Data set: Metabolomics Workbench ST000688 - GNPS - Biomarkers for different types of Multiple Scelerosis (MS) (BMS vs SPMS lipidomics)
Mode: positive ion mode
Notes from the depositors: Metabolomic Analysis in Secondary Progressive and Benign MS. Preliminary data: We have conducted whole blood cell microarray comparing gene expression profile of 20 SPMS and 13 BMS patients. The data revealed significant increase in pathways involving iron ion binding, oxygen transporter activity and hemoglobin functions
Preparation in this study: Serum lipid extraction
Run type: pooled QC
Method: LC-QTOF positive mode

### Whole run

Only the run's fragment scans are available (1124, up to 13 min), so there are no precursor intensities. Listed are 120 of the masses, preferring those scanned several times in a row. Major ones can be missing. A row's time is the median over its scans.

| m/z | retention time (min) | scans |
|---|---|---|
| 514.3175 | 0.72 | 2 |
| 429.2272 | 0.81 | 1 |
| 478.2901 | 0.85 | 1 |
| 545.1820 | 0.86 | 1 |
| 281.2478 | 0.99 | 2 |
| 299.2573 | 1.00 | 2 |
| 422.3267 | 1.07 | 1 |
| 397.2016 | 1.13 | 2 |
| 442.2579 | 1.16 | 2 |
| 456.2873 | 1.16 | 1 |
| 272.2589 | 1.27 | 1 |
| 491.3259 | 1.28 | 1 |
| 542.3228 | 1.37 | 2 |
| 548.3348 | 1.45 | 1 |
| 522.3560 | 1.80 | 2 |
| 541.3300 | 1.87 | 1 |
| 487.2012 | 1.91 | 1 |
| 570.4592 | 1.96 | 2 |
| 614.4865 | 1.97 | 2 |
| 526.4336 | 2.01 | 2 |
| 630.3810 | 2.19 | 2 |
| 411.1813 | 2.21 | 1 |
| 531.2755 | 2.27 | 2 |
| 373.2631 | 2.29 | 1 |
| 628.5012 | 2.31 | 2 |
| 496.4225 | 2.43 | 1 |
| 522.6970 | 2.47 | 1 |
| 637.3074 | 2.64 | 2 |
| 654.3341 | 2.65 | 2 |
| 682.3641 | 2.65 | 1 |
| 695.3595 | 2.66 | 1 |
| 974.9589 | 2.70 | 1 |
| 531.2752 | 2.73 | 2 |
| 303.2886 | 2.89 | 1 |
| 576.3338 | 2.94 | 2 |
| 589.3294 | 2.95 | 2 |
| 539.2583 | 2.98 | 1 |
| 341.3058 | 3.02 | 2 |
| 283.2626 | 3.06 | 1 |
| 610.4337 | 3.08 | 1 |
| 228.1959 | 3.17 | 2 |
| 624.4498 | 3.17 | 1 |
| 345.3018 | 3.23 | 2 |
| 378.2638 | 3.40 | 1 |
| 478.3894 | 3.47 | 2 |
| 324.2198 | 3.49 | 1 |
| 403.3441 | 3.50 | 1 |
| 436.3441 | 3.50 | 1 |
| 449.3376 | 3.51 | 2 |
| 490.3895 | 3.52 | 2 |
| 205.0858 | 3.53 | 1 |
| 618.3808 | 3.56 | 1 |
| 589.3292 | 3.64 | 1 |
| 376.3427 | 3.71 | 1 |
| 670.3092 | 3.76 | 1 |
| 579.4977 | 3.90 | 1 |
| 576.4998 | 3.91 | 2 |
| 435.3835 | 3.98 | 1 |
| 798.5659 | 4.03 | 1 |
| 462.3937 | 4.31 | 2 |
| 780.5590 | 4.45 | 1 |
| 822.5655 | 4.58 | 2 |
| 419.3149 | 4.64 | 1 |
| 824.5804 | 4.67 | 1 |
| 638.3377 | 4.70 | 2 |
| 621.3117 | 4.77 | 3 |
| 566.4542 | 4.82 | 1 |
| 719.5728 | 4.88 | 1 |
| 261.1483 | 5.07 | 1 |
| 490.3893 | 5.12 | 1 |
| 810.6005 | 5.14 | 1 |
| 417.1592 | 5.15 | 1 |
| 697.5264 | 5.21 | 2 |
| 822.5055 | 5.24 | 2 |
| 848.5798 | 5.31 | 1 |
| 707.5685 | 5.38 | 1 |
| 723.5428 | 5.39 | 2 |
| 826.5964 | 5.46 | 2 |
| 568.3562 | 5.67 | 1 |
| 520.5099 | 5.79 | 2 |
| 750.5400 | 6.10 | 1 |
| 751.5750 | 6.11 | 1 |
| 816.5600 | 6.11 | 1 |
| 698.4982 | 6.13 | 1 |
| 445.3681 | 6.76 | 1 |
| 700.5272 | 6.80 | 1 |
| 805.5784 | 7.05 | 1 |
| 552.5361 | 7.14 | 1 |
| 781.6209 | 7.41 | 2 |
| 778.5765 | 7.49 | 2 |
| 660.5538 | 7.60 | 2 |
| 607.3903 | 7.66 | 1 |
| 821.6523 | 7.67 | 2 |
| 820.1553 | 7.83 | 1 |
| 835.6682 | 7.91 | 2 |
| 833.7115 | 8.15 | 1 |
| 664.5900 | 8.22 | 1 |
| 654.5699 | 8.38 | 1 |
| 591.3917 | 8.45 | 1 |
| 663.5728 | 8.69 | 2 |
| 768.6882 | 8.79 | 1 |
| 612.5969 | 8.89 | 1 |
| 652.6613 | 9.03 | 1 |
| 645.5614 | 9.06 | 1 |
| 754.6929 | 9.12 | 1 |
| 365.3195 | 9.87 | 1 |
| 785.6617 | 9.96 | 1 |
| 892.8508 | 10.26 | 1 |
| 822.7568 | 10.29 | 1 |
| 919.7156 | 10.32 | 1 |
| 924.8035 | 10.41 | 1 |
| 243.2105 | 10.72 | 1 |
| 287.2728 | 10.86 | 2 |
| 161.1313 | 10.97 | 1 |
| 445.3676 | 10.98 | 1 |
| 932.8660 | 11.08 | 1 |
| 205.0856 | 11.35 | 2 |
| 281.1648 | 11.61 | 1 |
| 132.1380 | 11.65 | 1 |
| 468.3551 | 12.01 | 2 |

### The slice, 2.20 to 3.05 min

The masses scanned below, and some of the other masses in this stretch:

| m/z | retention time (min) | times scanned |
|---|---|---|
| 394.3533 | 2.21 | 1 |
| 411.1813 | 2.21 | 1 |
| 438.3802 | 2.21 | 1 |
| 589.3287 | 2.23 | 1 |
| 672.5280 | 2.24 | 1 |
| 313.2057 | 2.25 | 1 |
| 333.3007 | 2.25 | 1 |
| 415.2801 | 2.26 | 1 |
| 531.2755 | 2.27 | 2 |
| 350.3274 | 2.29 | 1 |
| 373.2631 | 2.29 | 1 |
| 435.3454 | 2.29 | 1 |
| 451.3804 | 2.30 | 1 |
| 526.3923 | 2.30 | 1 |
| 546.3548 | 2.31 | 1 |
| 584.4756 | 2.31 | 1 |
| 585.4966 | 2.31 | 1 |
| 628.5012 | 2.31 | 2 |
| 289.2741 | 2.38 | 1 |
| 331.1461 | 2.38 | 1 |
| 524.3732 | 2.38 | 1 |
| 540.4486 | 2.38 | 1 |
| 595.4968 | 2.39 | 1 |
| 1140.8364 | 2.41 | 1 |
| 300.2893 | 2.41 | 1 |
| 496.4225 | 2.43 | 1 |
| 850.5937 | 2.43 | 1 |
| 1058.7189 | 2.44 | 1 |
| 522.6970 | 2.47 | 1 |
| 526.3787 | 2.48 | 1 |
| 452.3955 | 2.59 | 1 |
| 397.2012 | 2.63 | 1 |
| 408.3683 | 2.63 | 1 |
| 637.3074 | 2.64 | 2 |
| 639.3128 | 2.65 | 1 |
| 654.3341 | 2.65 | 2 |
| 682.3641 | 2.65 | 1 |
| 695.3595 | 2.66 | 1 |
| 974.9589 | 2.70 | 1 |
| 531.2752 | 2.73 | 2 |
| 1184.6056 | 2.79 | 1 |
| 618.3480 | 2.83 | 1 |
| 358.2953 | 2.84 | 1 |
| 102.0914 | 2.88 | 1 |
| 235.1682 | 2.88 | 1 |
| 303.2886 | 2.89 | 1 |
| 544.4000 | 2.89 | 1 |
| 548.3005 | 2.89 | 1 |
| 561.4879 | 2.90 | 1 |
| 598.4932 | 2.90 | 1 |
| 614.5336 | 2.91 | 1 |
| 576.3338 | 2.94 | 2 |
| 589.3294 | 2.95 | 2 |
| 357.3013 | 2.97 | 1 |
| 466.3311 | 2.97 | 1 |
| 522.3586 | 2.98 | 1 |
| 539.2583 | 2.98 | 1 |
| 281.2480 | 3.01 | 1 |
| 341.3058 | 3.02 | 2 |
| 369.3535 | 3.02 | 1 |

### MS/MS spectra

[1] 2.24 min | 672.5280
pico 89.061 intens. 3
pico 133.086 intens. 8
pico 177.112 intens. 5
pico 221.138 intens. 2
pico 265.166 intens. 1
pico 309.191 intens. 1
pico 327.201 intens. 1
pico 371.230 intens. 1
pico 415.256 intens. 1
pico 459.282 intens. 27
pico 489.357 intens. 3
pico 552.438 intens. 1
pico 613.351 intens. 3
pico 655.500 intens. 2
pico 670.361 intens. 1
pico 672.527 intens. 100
Ion C34H74NO11+, likely [M+NH4]+ of C34H70O11; structure open. (p = 0.85). Class: Organooxygen compounds.
Peaks:
  672.527 precursor
  655.500 C34H71O11+ (loss of NH3)
  459.282 C20H43O11+
  415.256 C18H39O10+
  371.230 C16H35O9+
  265.166 C12H25O6+
  221.138 C10H21O5+
  177.112 C8H17O4+
  133.086 C6H13O3+
Structure candidates for C34H70O11 [M+NH4]+, most likely first:
  35% CCCCCCCCCCCCCCOCCOCCOCCOCCOCCOCCOCCOCCOCCOCCO
  5% CCCCCCCCCCCCC(C)OCCOCCOCCOCCOCCOCCOCCOCCOCCOCCO (in silico)
  60% none of these

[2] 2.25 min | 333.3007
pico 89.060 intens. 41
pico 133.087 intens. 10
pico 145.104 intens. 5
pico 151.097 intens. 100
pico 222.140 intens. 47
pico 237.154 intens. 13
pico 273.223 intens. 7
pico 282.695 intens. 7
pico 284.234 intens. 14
Tentatively 2-[2-(2-tridecoxyethoxy)ethoxy]ethanol, CCCCCCCCCCCCCOCCOCCOCCO or a related isomer (C19H40O4, [M+H]+). (p = 0.53). Class: Organooxygen compounds. A better scan would help confirm this.
Peaks:
  151.097 C6H15O4+

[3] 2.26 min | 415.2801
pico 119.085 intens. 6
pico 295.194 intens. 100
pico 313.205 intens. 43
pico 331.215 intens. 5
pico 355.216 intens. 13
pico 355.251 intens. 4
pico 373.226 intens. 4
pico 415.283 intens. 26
Tentative composition C21H44KO5+. This ion alone may not settle the call. Some main peaks are unassigned, so the spectrum may be mixed.

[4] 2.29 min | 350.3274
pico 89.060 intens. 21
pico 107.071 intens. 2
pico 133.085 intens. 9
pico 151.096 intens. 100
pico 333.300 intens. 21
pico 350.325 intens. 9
Appears at about the same time as scan 2, and the two masses fit one molecule, C19H40O4, as [M+H]+ there and [M+NH4]+ here. Tentatively 2-[2-(2-tridecoxyethoxy)ethoxy]ethanol, CCCCCCCCCCCCCOCCOCCOCCO or a related isomer (C19H40O4, [M+NH4]+). (p = 0.51). Class: Organooxygen compounds.
Peaks:
  350.325 precursor
  333.300 C19H41O4+ (loss of NH3)
  151.096 C6H15O4+

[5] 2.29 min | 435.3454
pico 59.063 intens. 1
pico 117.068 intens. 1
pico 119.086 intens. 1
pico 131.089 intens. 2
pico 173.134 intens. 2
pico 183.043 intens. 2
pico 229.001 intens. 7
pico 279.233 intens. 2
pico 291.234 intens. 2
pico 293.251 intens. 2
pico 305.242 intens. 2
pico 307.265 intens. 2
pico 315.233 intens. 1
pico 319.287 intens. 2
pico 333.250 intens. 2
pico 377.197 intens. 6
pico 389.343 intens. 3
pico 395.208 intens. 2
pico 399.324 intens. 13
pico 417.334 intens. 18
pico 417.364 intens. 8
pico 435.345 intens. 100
Tentative composition C27H47O4+. A better scan would help confirm this. (p = 0.82).
Peaks:
  435.345 precursor
  417.334 C27H45O3+ (loss of H2O)
  399.324 C27H43O2+ (loss of 2 H2O)
  389.343 C26H45O2+ (loss of CH2O2)
  307.265 C20H35O2+
  291.234 C19H31O2+
  279.233 C18H31O2+
  119.086 C9H11+
Structure candidates for C27H46O4 [M+H]+, most likely first:
  7% CC(C)CCCC(C)C1CCC2C3OC(=O)CC4CC(O)C(O)CC4(C)C3CCC12C
  7% CC(C)CCCC(C)C1CCC2C3CC(=O)C4(O)CC(O)C(O)CC4(C)C3CCC12C
  4% CC(C)CCCC(C)C1CCC2C3OC(=O)CC4C(O)C(O)CCC4(C)C3CCC12C
  82% none of these

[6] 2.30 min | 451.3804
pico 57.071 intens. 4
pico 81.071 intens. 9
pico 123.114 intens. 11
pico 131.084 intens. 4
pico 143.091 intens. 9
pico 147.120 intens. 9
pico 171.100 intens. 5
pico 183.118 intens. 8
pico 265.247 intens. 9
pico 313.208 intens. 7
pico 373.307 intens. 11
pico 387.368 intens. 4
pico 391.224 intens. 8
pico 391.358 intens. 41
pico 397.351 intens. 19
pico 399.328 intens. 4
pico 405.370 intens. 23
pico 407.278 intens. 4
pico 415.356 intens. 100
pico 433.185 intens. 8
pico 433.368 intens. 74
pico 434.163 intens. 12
Precursor loses H2O to 433.368, 2 H2O to 415.356, C2H4O2 to 391.358. Candidate ion formulas, none certain: C28H51O4+ 0.91. The first would be C28H50O4 as [M+H]+. If C28H51O4+: fragment formulas: 433.368 C28H49O3+, 415.356 C28H47O2+, 405.370 C27H49O2+, 391.358 C26H47O2+, 183.118 C14H15+, 57.071 C4H9+. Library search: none.

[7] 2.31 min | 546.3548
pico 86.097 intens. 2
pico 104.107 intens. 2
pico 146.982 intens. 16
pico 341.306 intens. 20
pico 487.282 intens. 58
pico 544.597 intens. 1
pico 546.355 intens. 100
A weak lead: LPC 18:0, C26H54NO7P, [M+Na]+. (p = 0.63).
Peaks:
  546.355 precursor
  487.282 C23H45NaO7P+ (loss of C3H9N)
  341.306 C21H41O3+
  146.982 C2H5NaO4P+

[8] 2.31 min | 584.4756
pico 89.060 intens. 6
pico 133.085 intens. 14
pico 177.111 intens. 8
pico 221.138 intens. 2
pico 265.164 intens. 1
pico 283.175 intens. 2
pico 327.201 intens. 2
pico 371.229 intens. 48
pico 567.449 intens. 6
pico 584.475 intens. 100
Ion C30H66NO9+, likely [M+NH4]+ of C30H62O9; structure open. (p = 0.81).
Peaks:
  584.475 precursor
  567.449 C30H63O9+ (loss of NH3)
  371.229 C16H35O9+
  327.201 C14H31O8+
  283.175 C12H27O7+
  221.138 C10H21O5+
  177.111 C8H17O4+
  133.085 C6H13O3+
  89.060 C4H9O2+
Structure candidates for C30H62O9 [M+NH4]+, most likely first:
  43% CCCCCCCCCCCCCCOCCOCCOCCOCCOCCOCCOCCOCCO
  5% CCCCCCCCCCCCC(C)OCCOCCOCCOCCOCCOCCOCCOCCO (in silico)
  52% none of these

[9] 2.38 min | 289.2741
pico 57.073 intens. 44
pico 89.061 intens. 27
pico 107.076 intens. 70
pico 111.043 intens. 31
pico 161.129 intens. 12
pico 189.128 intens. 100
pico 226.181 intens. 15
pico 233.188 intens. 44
Tentative composition C17H37O3+. This ion alone may not settle the call.

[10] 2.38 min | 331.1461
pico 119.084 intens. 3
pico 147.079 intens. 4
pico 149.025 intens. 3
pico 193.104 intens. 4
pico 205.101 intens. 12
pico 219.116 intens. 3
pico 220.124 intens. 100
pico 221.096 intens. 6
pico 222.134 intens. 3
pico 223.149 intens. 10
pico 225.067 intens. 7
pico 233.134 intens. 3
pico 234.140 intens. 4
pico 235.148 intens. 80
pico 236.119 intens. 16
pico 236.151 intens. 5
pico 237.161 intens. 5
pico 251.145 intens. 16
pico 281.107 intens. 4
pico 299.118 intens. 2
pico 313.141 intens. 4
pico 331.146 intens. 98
Candidate ion formulas, none certain: C18H20FN2O3+ 0.44. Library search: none.

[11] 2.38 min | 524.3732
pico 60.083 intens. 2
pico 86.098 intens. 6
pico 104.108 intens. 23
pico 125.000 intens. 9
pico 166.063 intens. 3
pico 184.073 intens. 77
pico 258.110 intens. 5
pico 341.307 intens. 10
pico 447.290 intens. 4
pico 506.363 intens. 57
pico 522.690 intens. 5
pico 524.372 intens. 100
Comes out with scan 7, and the two masses fit one molecule, C26H54NO7P, as [M+Na]+ there and [M+H]+ here. Level 3: LPC 18:0 | C26H54NO7P | [M+H]+.
Peaks:
  524.372 precursor
  506.363 C26H53NO6P+ (loss of H2O)
  447.290 C23H44O6P+
  258.110 C8H21NO6P+
  184.073 C5H15NO4P+
  125.000 C2H6O4P+
  104.108 C5H14NO+

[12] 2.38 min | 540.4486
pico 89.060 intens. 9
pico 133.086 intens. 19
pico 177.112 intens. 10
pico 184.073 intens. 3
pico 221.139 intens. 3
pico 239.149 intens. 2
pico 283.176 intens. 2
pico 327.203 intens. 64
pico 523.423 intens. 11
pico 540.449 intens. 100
Ion C28H62NO8+, likely [M+NH4]+ of C28H58O8; structure open. (p = 0.87).
Peaks:
  540.449 precursor
  523.423 C28H59O8+ (loss of NH3)
  327.203 C14H31O8+
Structure candidates for C28H58O8 [M+NH4]+, most likely first:
  26% CCCCCCCCCCCCCCOCCOCCOCCOCCOCCOCCOCCO
  6% CCCCCCCCCCCCC(C)OCCOCCOCCOCCOCCOCCOCCO (in silico)
  68% none of these

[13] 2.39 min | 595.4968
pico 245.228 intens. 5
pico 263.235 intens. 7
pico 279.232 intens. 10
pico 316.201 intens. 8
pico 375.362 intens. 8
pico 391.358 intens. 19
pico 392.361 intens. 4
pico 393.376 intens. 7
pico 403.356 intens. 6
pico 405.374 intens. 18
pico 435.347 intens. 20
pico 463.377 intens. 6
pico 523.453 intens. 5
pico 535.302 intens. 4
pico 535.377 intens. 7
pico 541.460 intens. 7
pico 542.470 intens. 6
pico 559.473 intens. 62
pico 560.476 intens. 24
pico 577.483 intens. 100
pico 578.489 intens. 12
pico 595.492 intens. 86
Ion C36H67O6+, likely [M+H]+ of C36H66O6; structure open. (p = 0.86).
Peaks:
  595.492 precursor
  577.483 C36H65O5+ (loss of H2O)
  559.473 C36H63O4+ (loss of 2 H2O)
  541.460 C36H61O3+ (loss of 3 H2O)
  523.453 C36H59O2+
  463.377 C29H51O4+
  435.347 C27H47O4+
  405.374 C27H49O2+
  403.356 C27H47O2+
  391.358 C26H47O2+
  375.362 C26H47O+
  279.232 C18H31O2+
  263.235 C18H31O+

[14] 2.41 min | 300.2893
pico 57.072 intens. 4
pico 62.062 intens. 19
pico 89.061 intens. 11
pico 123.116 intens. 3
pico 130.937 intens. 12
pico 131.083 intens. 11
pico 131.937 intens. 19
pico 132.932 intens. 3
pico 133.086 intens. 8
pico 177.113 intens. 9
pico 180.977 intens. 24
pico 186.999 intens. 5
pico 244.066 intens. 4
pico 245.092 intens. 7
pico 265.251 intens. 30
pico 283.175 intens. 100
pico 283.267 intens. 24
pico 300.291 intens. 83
Tentative composition C18H38NO2+. Some main peaks are unassigned, so the spectrum may be mixed.

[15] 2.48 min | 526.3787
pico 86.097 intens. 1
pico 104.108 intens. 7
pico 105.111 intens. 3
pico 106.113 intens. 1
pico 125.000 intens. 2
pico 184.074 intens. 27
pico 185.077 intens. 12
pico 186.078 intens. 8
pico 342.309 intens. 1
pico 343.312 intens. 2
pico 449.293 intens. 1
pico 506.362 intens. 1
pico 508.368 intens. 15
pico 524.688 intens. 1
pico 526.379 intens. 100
Precursor loses H2O to 508.368. Fragments with one fitting formula: 104.108 C5H14NO+. No confident formula. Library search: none.

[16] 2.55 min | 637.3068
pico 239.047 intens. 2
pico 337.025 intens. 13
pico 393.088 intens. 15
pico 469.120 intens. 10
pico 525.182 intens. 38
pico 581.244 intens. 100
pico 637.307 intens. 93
Tentative composition C33H51O8P2+. This ion alone may not settle the call. (p = 0.76).
Peaks:
  637.307 precursor
  581.244 C29H43O8P2+ (loss of C4H8)
  525.182 C25H35O8P2+
  469.120 C21H27O8P2+
  393.088 C15H23O8P2+

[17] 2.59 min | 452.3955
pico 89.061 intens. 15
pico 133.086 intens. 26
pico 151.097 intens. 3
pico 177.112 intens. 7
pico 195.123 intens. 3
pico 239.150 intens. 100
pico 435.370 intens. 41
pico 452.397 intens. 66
Tentatively CCCCCCCCCCCCCCOCCOCCOCCOCCOCCO or a related isomer (C24H50O6, [M+NH4]+). (p = 0.51). Class: Organooxygen compounds.
Peaks:
  452.397 precursor
  435.370 C24H51O6+ (loss of NH3)
  239.150 C10H23O6+
Structure candidates for C24H50O6 [M+NH4]+, most likely first:
  43% CCCCCCCCCCCCCCOCCOCCOCCOCCOCCO
  5% CCCCCCCCCCCCC(C)OCCOCCOCCOCCOCCO (in silico)
  52% none of these

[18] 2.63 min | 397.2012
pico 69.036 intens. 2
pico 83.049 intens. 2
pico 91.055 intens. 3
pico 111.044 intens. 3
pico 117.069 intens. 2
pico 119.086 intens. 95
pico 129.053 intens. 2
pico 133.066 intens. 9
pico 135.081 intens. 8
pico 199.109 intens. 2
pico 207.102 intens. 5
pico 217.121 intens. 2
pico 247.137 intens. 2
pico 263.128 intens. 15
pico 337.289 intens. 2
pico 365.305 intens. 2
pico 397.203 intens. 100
Ion formula C24H29O5+; adduct and structure open. (p = 0.94).
Peaks:
  397.203 precursor
  263.128 C15H19O4+
  207.102 C12H15O3+
  135.081 C9H11O+
  133.066 C9H9O+
  119.086 C9H11+
Structure candidates for C24H30O6 [M+H-H2O]+, most likely first:
  21% Dimethyldibenzylidene sorbitol, Cc1ccc(C2OC3COC(c4ccc(C)c(C)c4)OC3C(C(O)CO)O2)cc1C
  4% Cc1ccc(C)c(C2OC3COC(c4cc(C)ccc4C)OC3C(C(O)CO)O2)c1
  75% none of these

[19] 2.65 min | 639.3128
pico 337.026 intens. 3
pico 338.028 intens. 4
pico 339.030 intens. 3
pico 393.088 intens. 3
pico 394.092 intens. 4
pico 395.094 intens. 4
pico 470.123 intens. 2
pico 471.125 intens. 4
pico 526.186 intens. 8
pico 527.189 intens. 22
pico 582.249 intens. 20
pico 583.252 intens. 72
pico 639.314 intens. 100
No confident formula. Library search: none.

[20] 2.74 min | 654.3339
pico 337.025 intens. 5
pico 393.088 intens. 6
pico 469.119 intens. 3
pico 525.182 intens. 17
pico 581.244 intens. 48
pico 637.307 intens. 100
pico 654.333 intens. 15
Tentatively CC(C)(C)c1ccc(OP2(=O)OCC3(CO2)COP(=O)(Oc2ccc(C(C)(C)C)cc2C(C)(C)C)OC3)c(C(C)(C)C)c1 (C33H50O8P2, [M+NH4]+). (p = 0.63).
Peaks:
  654.333 precursor
  637.307 C33H51O8P2+ (loss of NH3)
  581.244 C29H43O8P2+ (loss of C4H11N)
  525.182 C25H35O8P2+
  393.088 C15H23O8P2+
Structure candidates for C33H50O8P2 [M+NH4]+, most likely first:
  63% CC(C)(C)c1ccc(OP2(=O)OCC3(CO2)COP(=O)(Oc2ccc(C(C)(C)C)cc2C(C)(C)C)OC3)c(C(C)(C)C)c1
  37% none of these

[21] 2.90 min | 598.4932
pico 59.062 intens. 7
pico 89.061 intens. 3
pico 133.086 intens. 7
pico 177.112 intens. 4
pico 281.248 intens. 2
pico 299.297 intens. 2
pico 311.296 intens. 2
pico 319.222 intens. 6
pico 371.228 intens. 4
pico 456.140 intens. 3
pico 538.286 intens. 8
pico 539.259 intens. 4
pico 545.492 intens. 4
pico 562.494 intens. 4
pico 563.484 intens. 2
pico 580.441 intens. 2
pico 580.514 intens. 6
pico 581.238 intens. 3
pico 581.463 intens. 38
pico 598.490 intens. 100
Precursor loses NH3 to 581.463. Fragments with one fitting formula: 89.061 C4H9O2+. No confident formula. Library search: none.

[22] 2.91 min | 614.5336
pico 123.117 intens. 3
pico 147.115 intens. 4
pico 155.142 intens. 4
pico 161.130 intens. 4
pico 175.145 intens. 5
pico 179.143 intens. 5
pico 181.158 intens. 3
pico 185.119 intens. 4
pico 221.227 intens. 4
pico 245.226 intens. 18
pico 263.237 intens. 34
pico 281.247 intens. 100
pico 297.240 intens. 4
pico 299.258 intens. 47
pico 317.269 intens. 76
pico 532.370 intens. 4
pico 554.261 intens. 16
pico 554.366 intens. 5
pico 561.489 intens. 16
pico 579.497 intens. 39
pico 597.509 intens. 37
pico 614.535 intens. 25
Ion C36H72NO6+, likely [M+NH4]+ of C36H68O6; structure open. (p = 0.89).
Peaks:
  614.535 precursor
  597.509 C36H69O6+ (loss of NH3)
  579.497 C36H67O5+ (loss of H2O + NH3)
  561.489 C36H65O4+ (loss of 2 H2O + NH3)
  317.269 C18H37O4+
  299.258 C18H35O3+
  281.247 C18H33O2+
  263.237 C18H31O+
  245.226 C18H29+
  179.143 C12H19O+
  155.142 C10H19O+

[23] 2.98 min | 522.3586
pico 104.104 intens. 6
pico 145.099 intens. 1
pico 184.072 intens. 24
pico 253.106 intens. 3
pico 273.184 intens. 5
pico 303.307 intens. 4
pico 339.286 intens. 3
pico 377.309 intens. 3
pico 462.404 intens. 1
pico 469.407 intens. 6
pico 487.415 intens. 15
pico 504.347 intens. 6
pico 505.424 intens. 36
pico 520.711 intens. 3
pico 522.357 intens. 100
Ion formula C26H53NO7P+; adduct and structure open.

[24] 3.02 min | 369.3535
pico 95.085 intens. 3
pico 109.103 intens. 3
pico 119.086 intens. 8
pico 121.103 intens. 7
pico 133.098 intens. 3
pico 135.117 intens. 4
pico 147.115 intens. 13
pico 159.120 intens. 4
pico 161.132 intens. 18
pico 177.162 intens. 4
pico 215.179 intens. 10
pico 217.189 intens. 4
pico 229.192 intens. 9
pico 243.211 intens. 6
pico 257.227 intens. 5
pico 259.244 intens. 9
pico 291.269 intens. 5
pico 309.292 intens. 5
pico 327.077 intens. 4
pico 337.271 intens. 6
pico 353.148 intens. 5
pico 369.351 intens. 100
Ion formula C27H45+; adduct and structure open.

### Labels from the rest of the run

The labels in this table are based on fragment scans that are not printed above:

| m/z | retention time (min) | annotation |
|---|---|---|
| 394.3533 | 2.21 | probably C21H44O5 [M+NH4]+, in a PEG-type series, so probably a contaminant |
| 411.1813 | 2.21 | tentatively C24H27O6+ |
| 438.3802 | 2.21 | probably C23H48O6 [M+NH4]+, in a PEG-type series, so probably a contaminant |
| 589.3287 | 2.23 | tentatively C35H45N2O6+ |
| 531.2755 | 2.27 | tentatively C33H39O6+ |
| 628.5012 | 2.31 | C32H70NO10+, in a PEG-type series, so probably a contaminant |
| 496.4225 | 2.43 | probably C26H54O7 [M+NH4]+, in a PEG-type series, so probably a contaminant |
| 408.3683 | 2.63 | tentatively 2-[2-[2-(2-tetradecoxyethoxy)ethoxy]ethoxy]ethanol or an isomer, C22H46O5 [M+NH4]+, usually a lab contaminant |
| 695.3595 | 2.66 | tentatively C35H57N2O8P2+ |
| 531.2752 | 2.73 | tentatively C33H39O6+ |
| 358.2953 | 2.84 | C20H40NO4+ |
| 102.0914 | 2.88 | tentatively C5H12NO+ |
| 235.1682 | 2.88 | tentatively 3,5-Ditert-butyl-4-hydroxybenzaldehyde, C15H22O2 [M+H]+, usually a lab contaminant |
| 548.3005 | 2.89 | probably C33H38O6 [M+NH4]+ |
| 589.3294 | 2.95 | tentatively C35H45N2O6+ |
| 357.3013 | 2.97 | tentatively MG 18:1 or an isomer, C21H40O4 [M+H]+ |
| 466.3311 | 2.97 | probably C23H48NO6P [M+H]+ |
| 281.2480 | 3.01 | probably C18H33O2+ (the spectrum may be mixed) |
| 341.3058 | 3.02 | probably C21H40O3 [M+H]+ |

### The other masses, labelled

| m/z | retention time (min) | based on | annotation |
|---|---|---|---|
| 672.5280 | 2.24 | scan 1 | probably C34H70O11 [M+NH4]+, in a PEG-type series, so probably a contaminant |
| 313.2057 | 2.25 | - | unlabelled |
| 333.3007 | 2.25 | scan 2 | tentatively 2-[2-(2-tridecoxyethoxy)ethoxy]ethanol or an isomer, C19H40O4 [M+H]+, usually a lab contaminant |
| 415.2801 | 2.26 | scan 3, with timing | probably [M+K]+ of the molecule that gives 394.3533 (C21H44O5), in a PEG-type series, so probably a contaminant |
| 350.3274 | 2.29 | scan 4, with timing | probably [M+NH4]+ of the molecule that gives 333.3007 (tentatively 2-[2-(2-tridecoxyethoxy)ethoxy]ethanol or an isomer), usually a lab contaminant |
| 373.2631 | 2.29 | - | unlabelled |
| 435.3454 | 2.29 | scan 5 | tentatively C27H47O4+ |
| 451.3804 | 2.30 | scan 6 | unlabelled |
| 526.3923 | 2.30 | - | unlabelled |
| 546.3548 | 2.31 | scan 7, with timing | probably [M+Na]+ of the molecule that gives 524.3732 (LPC 18:0) |
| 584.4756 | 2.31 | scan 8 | probably C30H62O9 [M+NH4]+, in a PEG-type series, so probably a contaminant |
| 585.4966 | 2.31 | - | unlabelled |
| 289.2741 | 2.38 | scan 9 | tentatively C17H37O3+ |
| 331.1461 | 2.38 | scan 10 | unlabelled |
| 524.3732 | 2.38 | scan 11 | LPC 18:0, C26H54NO7P [M+H]+ |
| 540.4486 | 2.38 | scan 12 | probably C28H58O8 [M+NH4]+, in a PEG-type series, so probably a contaminant |
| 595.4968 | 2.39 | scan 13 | probably C36H66O6 [M+H]+ |
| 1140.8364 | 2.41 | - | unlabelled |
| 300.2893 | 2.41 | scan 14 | tentatively C18H38NO2+ (the spectrum may be mixed) |
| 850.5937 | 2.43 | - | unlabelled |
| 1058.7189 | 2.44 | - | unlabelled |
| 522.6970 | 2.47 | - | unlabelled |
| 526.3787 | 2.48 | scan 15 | unlabelled |
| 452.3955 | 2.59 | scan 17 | tentatively CCCCCCCCCCCCCCOCCOCCOCCOCCOCCO or an isomer, C24H50O6 [M+NH4]+, usually a lab contaminant |
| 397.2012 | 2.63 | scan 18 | C24H29O5+ |
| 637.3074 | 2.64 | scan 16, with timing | probably [M+H]+ of the molecule that gives 654.3341 (C33H50O8P2), usually a lab contaminant |
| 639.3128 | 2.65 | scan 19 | unlabelled |
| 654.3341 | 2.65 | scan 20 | tentatively CC(C)(C)c1ccc(OP2(=O)OCC3(CO2)COP(=O)(Oc2ccc(C(C)(C)C)cc2C(C)(C)C)OC3)c(C(C)(C)C)c1, C33H50O8P2 [M+NH4]+, usually a lab contaminant |
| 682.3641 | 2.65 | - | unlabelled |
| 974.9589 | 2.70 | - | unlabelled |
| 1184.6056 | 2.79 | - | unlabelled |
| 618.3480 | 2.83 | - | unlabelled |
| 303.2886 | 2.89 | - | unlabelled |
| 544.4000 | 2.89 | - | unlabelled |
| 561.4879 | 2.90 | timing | probably [M+H-2H2O]+ of the molecule that gives 614.5336 (C36H68O6) |
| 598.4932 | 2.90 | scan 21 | unlabelled |
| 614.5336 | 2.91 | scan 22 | probably C36H68O6 [M+NH4]+ |
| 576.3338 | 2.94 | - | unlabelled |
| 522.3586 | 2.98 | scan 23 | probably C26H53NO7P+ |
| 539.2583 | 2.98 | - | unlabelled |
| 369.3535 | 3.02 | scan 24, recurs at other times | probably C27H45+ (perhaps background, or a peak's tail) |

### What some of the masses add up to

- At 2.21 min, 2 masses probably come from one molecule, C21H44O5, in a PEG-type series, so probably a contaminant: 394.3533 [M+NH4]+ and 415.2801 [M+K]+.
- At 2.25 min, 2 masses probably come from one molecule, tentatively 2-[2-(2-tridecoxyethoxy)ethoxy]ethanol or an isomer (C19H40O4), usually a lab contaminant: 333.3007 [M+H]+ and 350.3274 [M+NH4]+.
- At 2.38 min, 2 masses probably come from one molecule, LPC 18:0 (C26H54NO7P): 524.3732 [M+H]+ and 546.3548 [M+Na]+.
- At 2.65 min, 2 masses probably come from one molecule, tentatively CC(C)(C)c1ccc(OP2(=O)OCC3(CO2)COP(=O)(Oc2ccc(C(C)(C)C)cc2C(C)(C)C)OC3)c(C(C)(C)C)c1 (C33H50O8P2), usually a lab contaminant: 654.3341 [M+NH4]+ and 637.3074 [M+H]+.
- At 2.91 min, 2 masses probably come from one molecule, C36H68O6: 614.5336 [M+NH4]+ and 561.4879 [M+H-2H2O]+.